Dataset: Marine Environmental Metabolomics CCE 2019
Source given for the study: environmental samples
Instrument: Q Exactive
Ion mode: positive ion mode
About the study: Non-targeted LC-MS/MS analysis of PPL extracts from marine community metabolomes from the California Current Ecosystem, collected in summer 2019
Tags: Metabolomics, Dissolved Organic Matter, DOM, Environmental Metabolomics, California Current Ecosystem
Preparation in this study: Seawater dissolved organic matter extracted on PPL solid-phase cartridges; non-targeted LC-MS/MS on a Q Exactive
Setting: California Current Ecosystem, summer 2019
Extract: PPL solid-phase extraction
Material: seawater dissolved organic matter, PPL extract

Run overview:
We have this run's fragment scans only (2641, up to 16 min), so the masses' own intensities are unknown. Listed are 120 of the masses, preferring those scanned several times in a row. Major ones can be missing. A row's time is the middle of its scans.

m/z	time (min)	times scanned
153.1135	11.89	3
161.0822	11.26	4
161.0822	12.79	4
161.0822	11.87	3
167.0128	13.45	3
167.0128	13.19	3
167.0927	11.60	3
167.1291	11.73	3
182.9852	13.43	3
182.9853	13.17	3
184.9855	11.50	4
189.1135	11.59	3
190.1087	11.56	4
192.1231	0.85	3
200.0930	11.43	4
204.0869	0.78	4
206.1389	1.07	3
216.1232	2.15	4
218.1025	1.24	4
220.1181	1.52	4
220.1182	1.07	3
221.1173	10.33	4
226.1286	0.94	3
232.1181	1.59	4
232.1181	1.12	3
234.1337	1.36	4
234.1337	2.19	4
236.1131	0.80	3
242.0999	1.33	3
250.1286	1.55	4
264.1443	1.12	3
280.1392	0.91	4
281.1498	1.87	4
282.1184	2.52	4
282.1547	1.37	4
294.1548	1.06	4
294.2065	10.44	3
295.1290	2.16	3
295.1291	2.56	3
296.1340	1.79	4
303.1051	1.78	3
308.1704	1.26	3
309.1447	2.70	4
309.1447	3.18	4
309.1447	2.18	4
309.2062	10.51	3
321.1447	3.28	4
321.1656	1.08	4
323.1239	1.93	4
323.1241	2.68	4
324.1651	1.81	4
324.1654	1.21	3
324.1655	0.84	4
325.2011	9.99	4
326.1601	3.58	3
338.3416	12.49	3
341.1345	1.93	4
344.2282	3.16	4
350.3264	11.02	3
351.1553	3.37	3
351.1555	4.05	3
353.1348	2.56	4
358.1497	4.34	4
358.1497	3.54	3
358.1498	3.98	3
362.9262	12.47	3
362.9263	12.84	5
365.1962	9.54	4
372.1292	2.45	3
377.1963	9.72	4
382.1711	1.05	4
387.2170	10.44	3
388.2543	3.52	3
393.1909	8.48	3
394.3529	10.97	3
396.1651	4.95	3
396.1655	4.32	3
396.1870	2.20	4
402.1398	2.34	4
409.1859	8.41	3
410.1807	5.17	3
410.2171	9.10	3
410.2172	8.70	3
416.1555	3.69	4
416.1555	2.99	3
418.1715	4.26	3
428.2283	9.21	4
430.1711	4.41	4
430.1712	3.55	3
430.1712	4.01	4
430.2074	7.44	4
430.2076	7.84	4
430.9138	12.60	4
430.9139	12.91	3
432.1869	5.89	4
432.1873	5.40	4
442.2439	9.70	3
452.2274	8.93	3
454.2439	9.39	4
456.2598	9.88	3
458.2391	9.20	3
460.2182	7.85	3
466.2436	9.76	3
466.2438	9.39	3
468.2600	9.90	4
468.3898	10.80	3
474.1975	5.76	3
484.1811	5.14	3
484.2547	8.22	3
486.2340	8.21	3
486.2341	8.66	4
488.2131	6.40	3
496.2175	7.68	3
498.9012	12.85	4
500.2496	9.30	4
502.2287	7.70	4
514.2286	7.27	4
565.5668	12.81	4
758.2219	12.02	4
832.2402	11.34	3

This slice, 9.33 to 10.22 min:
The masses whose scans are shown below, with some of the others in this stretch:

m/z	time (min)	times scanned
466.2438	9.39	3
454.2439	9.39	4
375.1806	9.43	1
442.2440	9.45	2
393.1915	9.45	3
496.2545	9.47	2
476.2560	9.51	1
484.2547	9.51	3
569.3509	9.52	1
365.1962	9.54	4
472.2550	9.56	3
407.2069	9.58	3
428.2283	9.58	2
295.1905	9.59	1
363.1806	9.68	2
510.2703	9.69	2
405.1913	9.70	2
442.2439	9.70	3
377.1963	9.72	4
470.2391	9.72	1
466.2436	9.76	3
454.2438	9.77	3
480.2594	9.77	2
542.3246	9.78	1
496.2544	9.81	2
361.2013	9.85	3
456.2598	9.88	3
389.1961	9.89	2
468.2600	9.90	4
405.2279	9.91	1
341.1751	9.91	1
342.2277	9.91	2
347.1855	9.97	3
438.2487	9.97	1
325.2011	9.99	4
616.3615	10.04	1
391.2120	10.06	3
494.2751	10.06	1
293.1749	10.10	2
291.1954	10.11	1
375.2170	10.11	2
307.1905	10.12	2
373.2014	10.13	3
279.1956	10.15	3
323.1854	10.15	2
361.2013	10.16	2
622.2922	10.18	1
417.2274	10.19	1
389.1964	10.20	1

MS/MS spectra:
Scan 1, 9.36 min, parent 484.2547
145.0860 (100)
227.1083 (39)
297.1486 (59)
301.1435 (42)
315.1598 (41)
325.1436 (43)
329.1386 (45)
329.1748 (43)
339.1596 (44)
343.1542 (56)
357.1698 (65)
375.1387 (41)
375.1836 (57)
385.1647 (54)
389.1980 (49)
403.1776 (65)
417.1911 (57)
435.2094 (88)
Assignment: The ion is C24H38NO9+. This ion alone may not settle the call. Estimated probability 0.93.
Annotated peaks: 145.0860 = C7H13O3+; 227.1083 = C15H15O2+; 339.1596 = C21H23O4+; 357.1698 = C21H25O5+; 385.1647 = C22H25O6+; 389.1980 = C22H29O6+; 403.1776 = C22H27O7+; 417.1911 = C23H29O7+

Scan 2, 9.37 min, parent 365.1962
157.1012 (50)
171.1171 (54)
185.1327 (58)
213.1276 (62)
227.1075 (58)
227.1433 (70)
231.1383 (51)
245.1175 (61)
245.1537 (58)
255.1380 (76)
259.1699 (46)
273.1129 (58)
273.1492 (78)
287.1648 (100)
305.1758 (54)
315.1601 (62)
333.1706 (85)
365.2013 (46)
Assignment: The ion is C20H29O6+. Estimated probability 1.00.
Annotated peaks: 157.1012 = C12H13+; 171.1171 = C13H15+; 185.1327 = C14H17+; 213.1276 = C15H17O+; 227.1433 = C16H19O+; 231.1383 = C15H19O2+; 245.1175 = C15H17O3+; 245.1537 = C16H21O2+; 255.1380 = C17H19O2+; 259.1699 = C17H23O2+; 273.1492 = C17H21O3+ loss of C3H8O3; 287.1648 = C18H23O3+ loss of C2H6O3; 305.1758 = C18H25O4+ loss of C2H4O2; 315.1601 = C19H23O4+; 333.1706 = C19H25O5+ loss of CH4O; 365.2013 = C20H29O6+ (precursor)

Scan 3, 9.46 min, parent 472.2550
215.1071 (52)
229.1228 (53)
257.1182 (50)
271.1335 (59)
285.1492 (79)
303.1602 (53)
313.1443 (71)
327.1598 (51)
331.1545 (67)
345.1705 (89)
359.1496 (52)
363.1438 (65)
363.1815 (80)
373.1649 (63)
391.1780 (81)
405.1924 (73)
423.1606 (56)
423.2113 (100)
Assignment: The ion is C23H38NO9+. Estimated probability 0.96.
Annotated peaks: 215.1071 = C14H15O2+; 229.1228 = C15H17O2+; 257.1182 = C16H17O3+; 327.1598 = C20H23O4+; 345.1705 = C20H25O5+; 359.1496 = C20H23O6+; 363.1815 = C20H27O6+; 373.1649 = C21H25O6+; 391.1780 = C21H27O7+; 405.1924 = C22H29O7+

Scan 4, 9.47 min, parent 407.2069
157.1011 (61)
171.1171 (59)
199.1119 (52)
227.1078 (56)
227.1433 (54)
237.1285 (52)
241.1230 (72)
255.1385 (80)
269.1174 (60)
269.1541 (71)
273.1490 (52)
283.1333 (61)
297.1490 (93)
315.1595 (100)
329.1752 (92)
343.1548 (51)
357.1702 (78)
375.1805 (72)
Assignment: C22H31O7+; most likely C22H30O7 as [M+H]+. No structure assigned. Estimated probability 0.86.
Annotated peaks: 157.1011 = C12H13+; 171.1171 = C13H15+; 199.1119 = C14H15O+; 227.1078 = C15H15O2+; 227.1433 = C16H19O+; 241.1230 = C16H17O2+; 255.1385 = C17H19O2+; 269.1541 = C18H21O2+; 273.1490 = C17H21O3+; 297.1490 = C19H21O3+; 315.1595 = C19H23O4+ loss of C3H8O3; 329.1752 = C20H25O4+ loss of C2H6O3; 343.1548 = C20H23O5+; 357.1702 = C21H25O5+; 375.1805 = C21H27O6+ loss of CH4O

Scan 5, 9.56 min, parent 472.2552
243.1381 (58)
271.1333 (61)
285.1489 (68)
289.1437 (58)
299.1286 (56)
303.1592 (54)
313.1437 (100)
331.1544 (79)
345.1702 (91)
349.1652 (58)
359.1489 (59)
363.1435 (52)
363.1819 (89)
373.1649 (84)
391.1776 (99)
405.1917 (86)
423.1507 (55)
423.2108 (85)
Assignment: C23H38NO9+; most likely C23H34O9 as [M+NH4]+. No structure assigned. Estimated probability 0.89.
Annotated peaks: 243.1381 = C16H19O2+; 345.1702 = C20H25O5+; 359.1489 = C20H23O6+; 363.1819 = C20H27O6+; 373.1649 = C21H25O6+; 391.1776 = C21H27O7+; 405.1917 = C22H29O7+

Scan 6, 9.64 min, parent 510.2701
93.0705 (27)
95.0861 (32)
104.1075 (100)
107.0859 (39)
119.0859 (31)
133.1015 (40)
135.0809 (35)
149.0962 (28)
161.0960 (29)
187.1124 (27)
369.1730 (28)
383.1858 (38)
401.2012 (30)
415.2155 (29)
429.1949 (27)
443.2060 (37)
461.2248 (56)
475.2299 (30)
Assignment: The ion is C26H40NO9+. Estimated probability 1.00.
Annotated peaks: 93.0705 = C7H9+; 95.0861 = C7H11+; 107.0859 = C8H11+; 119.0859 = C9H11+; 133.1015 = C10H13+; 135.0809 = C9H11O+; 149.0962 = C10H13O+; 161.0960 = C11H13O+; 187.1124 = C13H15O+; 383.1858 = C23H27O5+

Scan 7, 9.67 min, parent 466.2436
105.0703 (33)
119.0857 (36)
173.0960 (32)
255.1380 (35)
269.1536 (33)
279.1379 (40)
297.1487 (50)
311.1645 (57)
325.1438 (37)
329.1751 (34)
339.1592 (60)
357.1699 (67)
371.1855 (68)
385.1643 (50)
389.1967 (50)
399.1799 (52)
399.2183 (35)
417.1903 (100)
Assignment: C24H36NO8+; most likely C24H32O8 as [M+NH4]+. No structure assigned. Estimated probability 0.95.
Annotated peaks: 105.0703 = C8H9+; 119.0857 = C9H11+; 173.0960 = C12H13O+; 255.1380 = C17H19O2+; 329.1751 = C20H25O4+; 339.1592 = C21H23O4+; 357.1699 = C21H25O5+; 371.1855 = C22H27O5+; 389.1967 = C22H29O6+ loss of C2H7NO2

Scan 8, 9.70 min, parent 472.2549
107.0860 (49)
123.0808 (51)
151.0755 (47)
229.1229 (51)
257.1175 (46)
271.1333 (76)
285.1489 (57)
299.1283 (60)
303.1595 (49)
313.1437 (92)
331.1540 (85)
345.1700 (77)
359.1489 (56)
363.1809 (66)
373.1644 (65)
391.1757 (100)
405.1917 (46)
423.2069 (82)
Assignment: C23H38NO9+; most likely C23H34O9 as [M+NH4]+. No structure assigned. Estimated probability 0.93.
Annotated peaks: 107.0860 = C8H11+; 123.0808 = C8H11O+; 151.0755 = C9H11O2+; 229.1229 = C15H17O2+; 257.1175 = C16H17O3+; 345.1700 = C20H25O5+; 359.1489 = C20H23O6+; 363.1809 = C20H27O6+; 391.1757 = C21H27O7+; 405.1917 = C22H29O7+

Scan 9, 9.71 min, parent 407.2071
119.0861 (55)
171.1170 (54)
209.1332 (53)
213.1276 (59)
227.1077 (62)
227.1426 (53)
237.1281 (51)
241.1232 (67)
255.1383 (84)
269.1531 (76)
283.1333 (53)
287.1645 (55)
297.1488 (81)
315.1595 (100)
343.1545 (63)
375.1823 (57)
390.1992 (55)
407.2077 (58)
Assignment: C22H31O7+; most likely C22H30O7 as [M+H]+. No structure assigned. Estimated probability 0.86.
Annotated peaks: 119.0861 = C9H11+; 171.1170 = C13H15+; 209.1332 = C16H17+; 213.1276 = C15H17O+; 227.1077 = C15H15O2+; 241.1232 = C16H17O2+; 255.1383 = C17H19O2+; 287.1645 = C18H23O3+; 297.1488 = C19H21O3+; 315.1595 = C19H23O4+ loss of C3H8O3; 343.1545 = C20H23O5+; 375.1823 = C21H27O6+ loss of CH4O; 407.2077 = C22H31O7+ (precursor)

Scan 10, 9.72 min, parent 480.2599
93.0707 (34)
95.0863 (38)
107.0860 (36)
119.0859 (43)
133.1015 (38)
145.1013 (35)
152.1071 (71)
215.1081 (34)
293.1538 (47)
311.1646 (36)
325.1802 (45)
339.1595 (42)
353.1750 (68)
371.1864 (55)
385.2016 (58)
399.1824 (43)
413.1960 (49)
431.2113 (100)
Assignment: The ion is C25H38NO8+. Estimated probability 0.97.
Annotated peaks: 93.0707 = C7H9+; 95.0863 = C7H11+; 107.0860 = C8H11+; 119.0859 = C9H11+; 133.1015 = C10H13+; 145.1013 = C11H13+; 152.1071 = C9H14NO+; 215.1081 = C14H15O2+; 353.1750 = C22H25O4+; 371.1864 = C22H27O5+; 385.2016 = C23H29O5+; 399.1824 = C23H27O6+; 413.1960 = C24H29O6+

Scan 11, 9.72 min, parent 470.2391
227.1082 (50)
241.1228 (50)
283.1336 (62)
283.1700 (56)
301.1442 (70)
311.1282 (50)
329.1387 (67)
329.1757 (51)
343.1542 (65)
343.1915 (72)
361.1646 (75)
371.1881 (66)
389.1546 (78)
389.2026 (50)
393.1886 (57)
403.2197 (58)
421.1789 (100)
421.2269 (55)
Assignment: The ion is C23H36NO9+. This scan alone may not settle the call.

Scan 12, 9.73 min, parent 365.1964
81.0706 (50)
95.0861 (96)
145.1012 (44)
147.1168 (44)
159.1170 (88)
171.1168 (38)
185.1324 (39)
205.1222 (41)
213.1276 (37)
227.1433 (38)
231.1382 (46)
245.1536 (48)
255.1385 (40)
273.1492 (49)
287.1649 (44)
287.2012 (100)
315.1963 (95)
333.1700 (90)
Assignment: C20H29O6+; most likely C20H28O6 as [M+H]+. No structure assigned. Estimated probability 0.72.
Annotated peaks: 81.0706 = C6H9+; 95.0861 = C7H11+; 145.1012 = C11H13+; 147.1168 = C11H15+; 159.1170 = C12H15+; 171.1168 = C13H15+; 185.1324 = C14H17+; 205.1222 = C13H17O2+; 213.1276 = C15H17O+; 227.1433 = C16H19O+; 231.1382 = C15H19O2+; 245.1536 = C16H21O2+; 255.1385 = C17H19O2+; 273.1492 = C17H21O3+ loss of C3H8O3; 287.1649 = C18H23O3+ loss of C2H6O3; 287.2012 = C19H27O2+ loss of CH2O4; 333.1700 = C19H25O5+ loss of CH4O

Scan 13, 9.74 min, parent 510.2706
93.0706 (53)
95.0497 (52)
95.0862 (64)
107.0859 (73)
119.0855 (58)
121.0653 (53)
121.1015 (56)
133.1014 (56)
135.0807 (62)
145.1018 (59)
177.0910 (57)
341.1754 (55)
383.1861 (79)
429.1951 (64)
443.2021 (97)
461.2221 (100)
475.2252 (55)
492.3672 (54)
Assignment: Best ion formula, uncertain: C26H40NO9+. Estimated probability 0.56.
Annotated peaks: 93.0706 = C7H9+; 95.0497 = C6H7O+; 95.0862 = C7H11+; 107.0859 = C8H11+; 119.0855 = C9H11+; 121.0653 = C8H9O+; 121.1015 = C9H13+; 133.1014 = C10H13+; 135.0807 = C9H11O+; 145.1018 = C11H13+; 177.0910 = C11H13O2+; 383.1861 = C23H27O5+

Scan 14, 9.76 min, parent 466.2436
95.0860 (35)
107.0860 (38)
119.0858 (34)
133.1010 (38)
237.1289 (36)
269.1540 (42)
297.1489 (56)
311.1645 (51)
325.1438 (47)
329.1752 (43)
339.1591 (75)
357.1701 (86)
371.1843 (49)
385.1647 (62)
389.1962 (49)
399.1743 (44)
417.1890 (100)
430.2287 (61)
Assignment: The ion is C24H36NO8+. Estimated probability 1.00.
Annotated peaks: 95.0860 = C7H11+; 107.0860 = C8H11+; 119.0858 = C9H11+; 133.1010 = C10H13+; 237.1289 = C17H17O+; 269.1540 = C18H21O2+; 329.1752 = C20H25O4+; 339.1591 = C21H23O4+; 357.1701 = C21H25O5+; 385.1647 = C22H25O6+; 389.1962 = C22H29O6+ loss of C2H7NO2

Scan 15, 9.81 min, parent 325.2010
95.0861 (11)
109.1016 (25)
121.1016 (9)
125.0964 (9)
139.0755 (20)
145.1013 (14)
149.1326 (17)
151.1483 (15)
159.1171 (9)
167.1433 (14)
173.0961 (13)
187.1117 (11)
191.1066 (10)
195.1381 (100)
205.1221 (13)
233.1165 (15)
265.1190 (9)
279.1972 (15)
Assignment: C18H29O5+; most likely C18H28O5 as [M+H]+. No structure assigned. Estimated probability 0.72.
Annotated peaks: 95.0861 = C7H11+; 109.1016 = C8H13+; 121.1016 = C9H13+; 125.0964 = C8H13O+; 139.0755 = C8H11O2+; 145.1013 = C11H13+; 149.1326 = C11H17+; 151.1483 = C11H19+; 159.1171 = C12H15+; 167.1433 = C11H19O+; 173.0961 = C12H13O+; 191.1066 = C12H15O2+; 195.1381 = C12H19O2+; 279.1972 = C17H27O3+ loss of CH2O2

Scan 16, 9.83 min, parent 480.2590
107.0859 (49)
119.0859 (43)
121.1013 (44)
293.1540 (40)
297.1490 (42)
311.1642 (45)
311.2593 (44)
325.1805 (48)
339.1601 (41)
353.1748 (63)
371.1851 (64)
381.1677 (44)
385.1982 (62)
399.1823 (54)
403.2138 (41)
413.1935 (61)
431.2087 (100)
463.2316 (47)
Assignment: C25H38NO8+; most likely C25H34O8 as [M+NH4]+. No structure assigned. Estimated probability 0.96.
Annotated peaks: 107.0859 = C8H11+; 119.0859 = C9H11+; 121.1013 = C9H13+; 311.2593 = C19H35O3+; 353.1748 = C22H25O4+; 399.1823 = C23H27O6+; 403.2138 = C23H31O6+ loss of C2H7NO2; 431.2087 = C24H31O7+

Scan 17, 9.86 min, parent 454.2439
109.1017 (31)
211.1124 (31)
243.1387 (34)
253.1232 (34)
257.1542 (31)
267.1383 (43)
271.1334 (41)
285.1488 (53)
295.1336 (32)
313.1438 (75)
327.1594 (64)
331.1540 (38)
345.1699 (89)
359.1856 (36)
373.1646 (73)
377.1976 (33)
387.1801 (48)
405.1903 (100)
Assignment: The ion is C23H36NO8+. Estimated probability 1.00.
Annotated peaks: 109.1017 = C8H13+; 211.1124 = C15H15O+; 243.1387 = C16H19O2+; 257.1542 = C17H21O2+; 327.1594 = C20H23O4+; 345.1699 = C20H25O5+; 359.1856 = C21H27O5+; 373.1646 = C21H25O6+; 377.1976 = C21H29O6+ loss of C2H7NO2

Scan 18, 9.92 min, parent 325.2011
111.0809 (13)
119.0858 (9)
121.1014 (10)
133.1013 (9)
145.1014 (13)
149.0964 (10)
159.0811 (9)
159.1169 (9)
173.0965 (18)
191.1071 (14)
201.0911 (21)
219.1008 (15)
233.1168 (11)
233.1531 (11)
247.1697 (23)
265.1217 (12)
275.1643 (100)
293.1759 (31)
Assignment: C18H29O5+; most likely C18H28O5 as [M+H]+. No structure assigned. Estimated probability 0.88.
Annotated peaks: 111.0809 = C7H11O+; 119.0858 = C9H11+; 121.1014 = C9H13+; 133.1013 = C10H13+; 145.1014 = C11H13+; 149.0964 = C10H13O+; 159.0811 = C11H11O+; 159.1169 = C12H15+; 173.0965 = C12H13O+; 191.1071 = C12H15O2+; 247.1697 = C16H23O2+ loss of C2H6O3; 275.1643 = C17H23O3+; 293.1759 = C17H25O4+ loss of CH4O

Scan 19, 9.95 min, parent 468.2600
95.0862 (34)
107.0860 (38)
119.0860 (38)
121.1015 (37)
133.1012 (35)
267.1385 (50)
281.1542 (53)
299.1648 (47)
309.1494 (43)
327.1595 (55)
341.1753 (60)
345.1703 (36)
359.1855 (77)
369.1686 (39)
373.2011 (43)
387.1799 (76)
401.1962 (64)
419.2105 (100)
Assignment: C24H38NO8+; most likely C24H34O8 as [M+NH4]+. No structure assigned. Estimated probability 0.98.
Annotated peaks: 95.0862 = C7H11+; 107.0860 = C8H11+; 119.0860 = C9H11+; 121.1015 = C9H13+; 133.1012 = C10H13+; 341.1753 = C21H25O4+; 359.1855 = C21H27O5+; 373.2011 = C22H29O5+; 401.1962 = C23H29O6+

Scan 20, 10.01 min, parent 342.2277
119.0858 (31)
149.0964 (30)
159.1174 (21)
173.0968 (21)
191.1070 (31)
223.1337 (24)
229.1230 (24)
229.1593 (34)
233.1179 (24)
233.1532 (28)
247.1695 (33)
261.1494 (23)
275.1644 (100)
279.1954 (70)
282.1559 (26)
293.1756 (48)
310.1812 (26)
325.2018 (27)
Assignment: Comes out with scan 15, and the two masses fit one molecule, C18H28O5, as [M+H]+ there and [M+NH4]+ here. That would make the ion C18H32NO5+.
Annotated peaks: 119.0858 = C9H11+; 149.0964 = C10H13O+; 159.1174 = C12H15+; 173.0968 = C12H13O+; 223.1337 = C13H19O3+; 229.1230 = C15H17O2+; 229.1593 = C16H21O+; 247.1695 = C16H23O2+; 261.1494 = C16H21O3+; 275.1644 = C17H23O3+; 293.1756 = C17H25O4+; 325.2018 = C18H29O5+ loss of NH3

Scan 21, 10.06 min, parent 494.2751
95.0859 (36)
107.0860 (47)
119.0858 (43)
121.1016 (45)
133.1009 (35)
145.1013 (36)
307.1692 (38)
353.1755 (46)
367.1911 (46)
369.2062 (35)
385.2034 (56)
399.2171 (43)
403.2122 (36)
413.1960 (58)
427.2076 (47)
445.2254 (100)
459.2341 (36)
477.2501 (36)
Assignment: C26H40NO8+; most likely C26H36O8 as [M+NH4]+. No structure assigned. Estimated probability 0.94.
Annotated peaks: 95.0859 = C7H11+; 107.0860 = C8H11+; 119.0858 = C9H11+; 121.1016 = C9H13+; 133.1009 = C10H13+; 145.1013 = C11H13+; 367.1911 = C23H27O4+; 369.2062 = C23H29O4+; 385.2034 = C23H29O5+; 399.2171 = C24H31O5+; 403.2122 = C23H31O6+ loss of C3H9NO2; 413.1960 = C24H29O6+; 445.2254 = C25H33O7+; 477.2501 = C26H37O8+ loss of NH3

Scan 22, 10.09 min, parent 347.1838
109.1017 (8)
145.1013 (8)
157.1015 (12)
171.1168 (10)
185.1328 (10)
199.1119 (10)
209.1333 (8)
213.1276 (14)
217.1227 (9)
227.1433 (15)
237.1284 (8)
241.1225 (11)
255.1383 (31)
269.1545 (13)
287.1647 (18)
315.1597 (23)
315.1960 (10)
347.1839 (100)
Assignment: Losses from the precursor: CH4O to 315.1597, C2H4O2 to 287.1647, C6H10O5 to 185.1328. Low-mass fragments fit 157.1015 C12H13+, 145.1013 C11H13+, 109.1017 C8H13+.

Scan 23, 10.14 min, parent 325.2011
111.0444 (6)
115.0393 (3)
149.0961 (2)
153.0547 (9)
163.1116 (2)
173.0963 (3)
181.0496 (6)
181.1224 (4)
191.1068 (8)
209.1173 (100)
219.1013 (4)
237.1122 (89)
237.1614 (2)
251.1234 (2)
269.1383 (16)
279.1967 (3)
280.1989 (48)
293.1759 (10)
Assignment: C18H29O5+; most likely C18H28O5 as [M+H]+. No structure assigned. Estimated probability 0.81.
Annotated peaks: 111.0444 = C6H7O2+; 153.0547 = C8H9O3+; 181.0496 = C9H9O4+; 191.1068 = C12H15O2+; 209.1173 = C12H17O3+; 237.1122 = C13H17O4+ loss of C5H12O; 293.1759 = C17H25O4+ loss of CH4O

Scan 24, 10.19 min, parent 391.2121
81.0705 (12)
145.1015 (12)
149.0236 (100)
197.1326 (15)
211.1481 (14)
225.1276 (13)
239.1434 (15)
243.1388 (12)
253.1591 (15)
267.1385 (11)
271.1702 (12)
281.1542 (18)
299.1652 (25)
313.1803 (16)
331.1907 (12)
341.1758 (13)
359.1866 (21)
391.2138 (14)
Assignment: C22H31O6+; most likely C22H30O6 as [M+H]+. No structure assigned. Estimated probability 0.85.
Annotated peaks: 81.0705 = C6H9+; 145.1015 = C11H13+; 149.0236 = C8H5O3+; 197.1326 = C15H17+; 211.1481 = C16H19+; 225.1276 = C16H17O+; 239.1434 = C17H19O+; 243.1388 = C16H19O2+; 253.1591 = C18H21O+; 271.1702 = C18H23O2+; 281.1542 = C19H21O2+; 299.1652 = C19H23O3+ loss of C3H8O3; 313.1803 = C20H25O3+ loss of C2H6O3; 331.1907 = C20H27O4+ loss of C2H4O2; 341.1758 = C21H25O4+; 359.1866 = C21H27O5+ loss of CH4O; 391.2138 = C22H31O6+ (precursor)

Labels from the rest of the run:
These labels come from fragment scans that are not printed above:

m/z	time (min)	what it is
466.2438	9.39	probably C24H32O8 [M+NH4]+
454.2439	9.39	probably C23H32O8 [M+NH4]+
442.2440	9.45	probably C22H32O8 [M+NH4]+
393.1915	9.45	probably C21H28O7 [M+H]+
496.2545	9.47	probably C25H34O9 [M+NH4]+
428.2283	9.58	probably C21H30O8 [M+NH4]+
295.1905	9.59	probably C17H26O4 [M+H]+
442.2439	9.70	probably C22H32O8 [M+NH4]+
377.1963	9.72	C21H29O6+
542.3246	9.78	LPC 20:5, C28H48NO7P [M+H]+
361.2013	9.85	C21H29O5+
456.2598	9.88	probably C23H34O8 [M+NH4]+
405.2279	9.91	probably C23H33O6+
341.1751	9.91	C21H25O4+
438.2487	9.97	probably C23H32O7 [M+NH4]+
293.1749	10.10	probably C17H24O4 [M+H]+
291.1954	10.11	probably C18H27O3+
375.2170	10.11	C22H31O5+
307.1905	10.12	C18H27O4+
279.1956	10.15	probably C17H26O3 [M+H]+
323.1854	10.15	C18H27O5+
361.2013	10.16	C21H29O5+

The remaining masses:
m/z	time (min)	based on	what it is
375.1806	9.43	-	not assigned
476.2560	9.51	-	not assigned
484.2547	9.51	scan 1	probably C24H38NO9+
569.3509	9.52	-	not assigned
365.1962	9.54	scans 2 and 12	probably C20H28O6 [M+H]+
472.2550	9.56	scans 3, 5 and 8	probably C23H34O9 [M+NH4]+
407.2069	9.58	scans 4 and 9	probably C22H30O7 [M+H]+
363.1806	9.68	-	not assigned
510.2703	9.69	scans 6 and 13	C26H40NO9+
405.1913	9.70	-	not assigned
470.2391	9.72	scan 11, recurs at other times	probably C23H36NO9+ (perhaps background, or a peak's tail)
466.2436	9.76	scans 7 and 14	probably C24H32O8 [M+NH4]+
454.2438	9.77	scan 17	C23H36NO8+
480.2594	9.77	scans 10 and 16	probably C25H34O8 [M+NH4]+
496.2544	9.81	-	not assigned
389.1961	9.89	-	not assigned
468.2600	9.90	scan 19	probably C24H34O8 [M+NH4]+
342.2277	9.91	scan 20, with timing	probably [M+NH4]+ of the molecule that gives 325.2011 (C18H28O5)
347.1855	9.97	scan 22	not assigned
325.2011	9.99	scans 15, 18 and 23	probably C18H28O5 [M+H]+
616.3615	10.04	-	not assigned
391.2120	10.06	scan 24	probably C22H30O6 [M+H]+
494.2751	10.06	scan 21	probably C26H36O8 [M+NH4]+
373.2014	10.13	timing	probably [M+H-H2O]+ of the molecule that gives 391.2120 (C22H30O6)
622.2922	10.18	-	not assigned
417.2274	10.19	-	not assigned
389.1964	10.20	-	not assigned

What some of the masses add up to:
- At 9.99 min, 2 masses probably come from one molecule, C18H28O5: 325.2011 [M+H]+ and 342.2277 [M+NH4]+.
- At 10.06 min, 2 masses probably come from one molecule, C22H30O6: 391.2120 [M+H]+ and 373.2014 [M+H-H2O]+.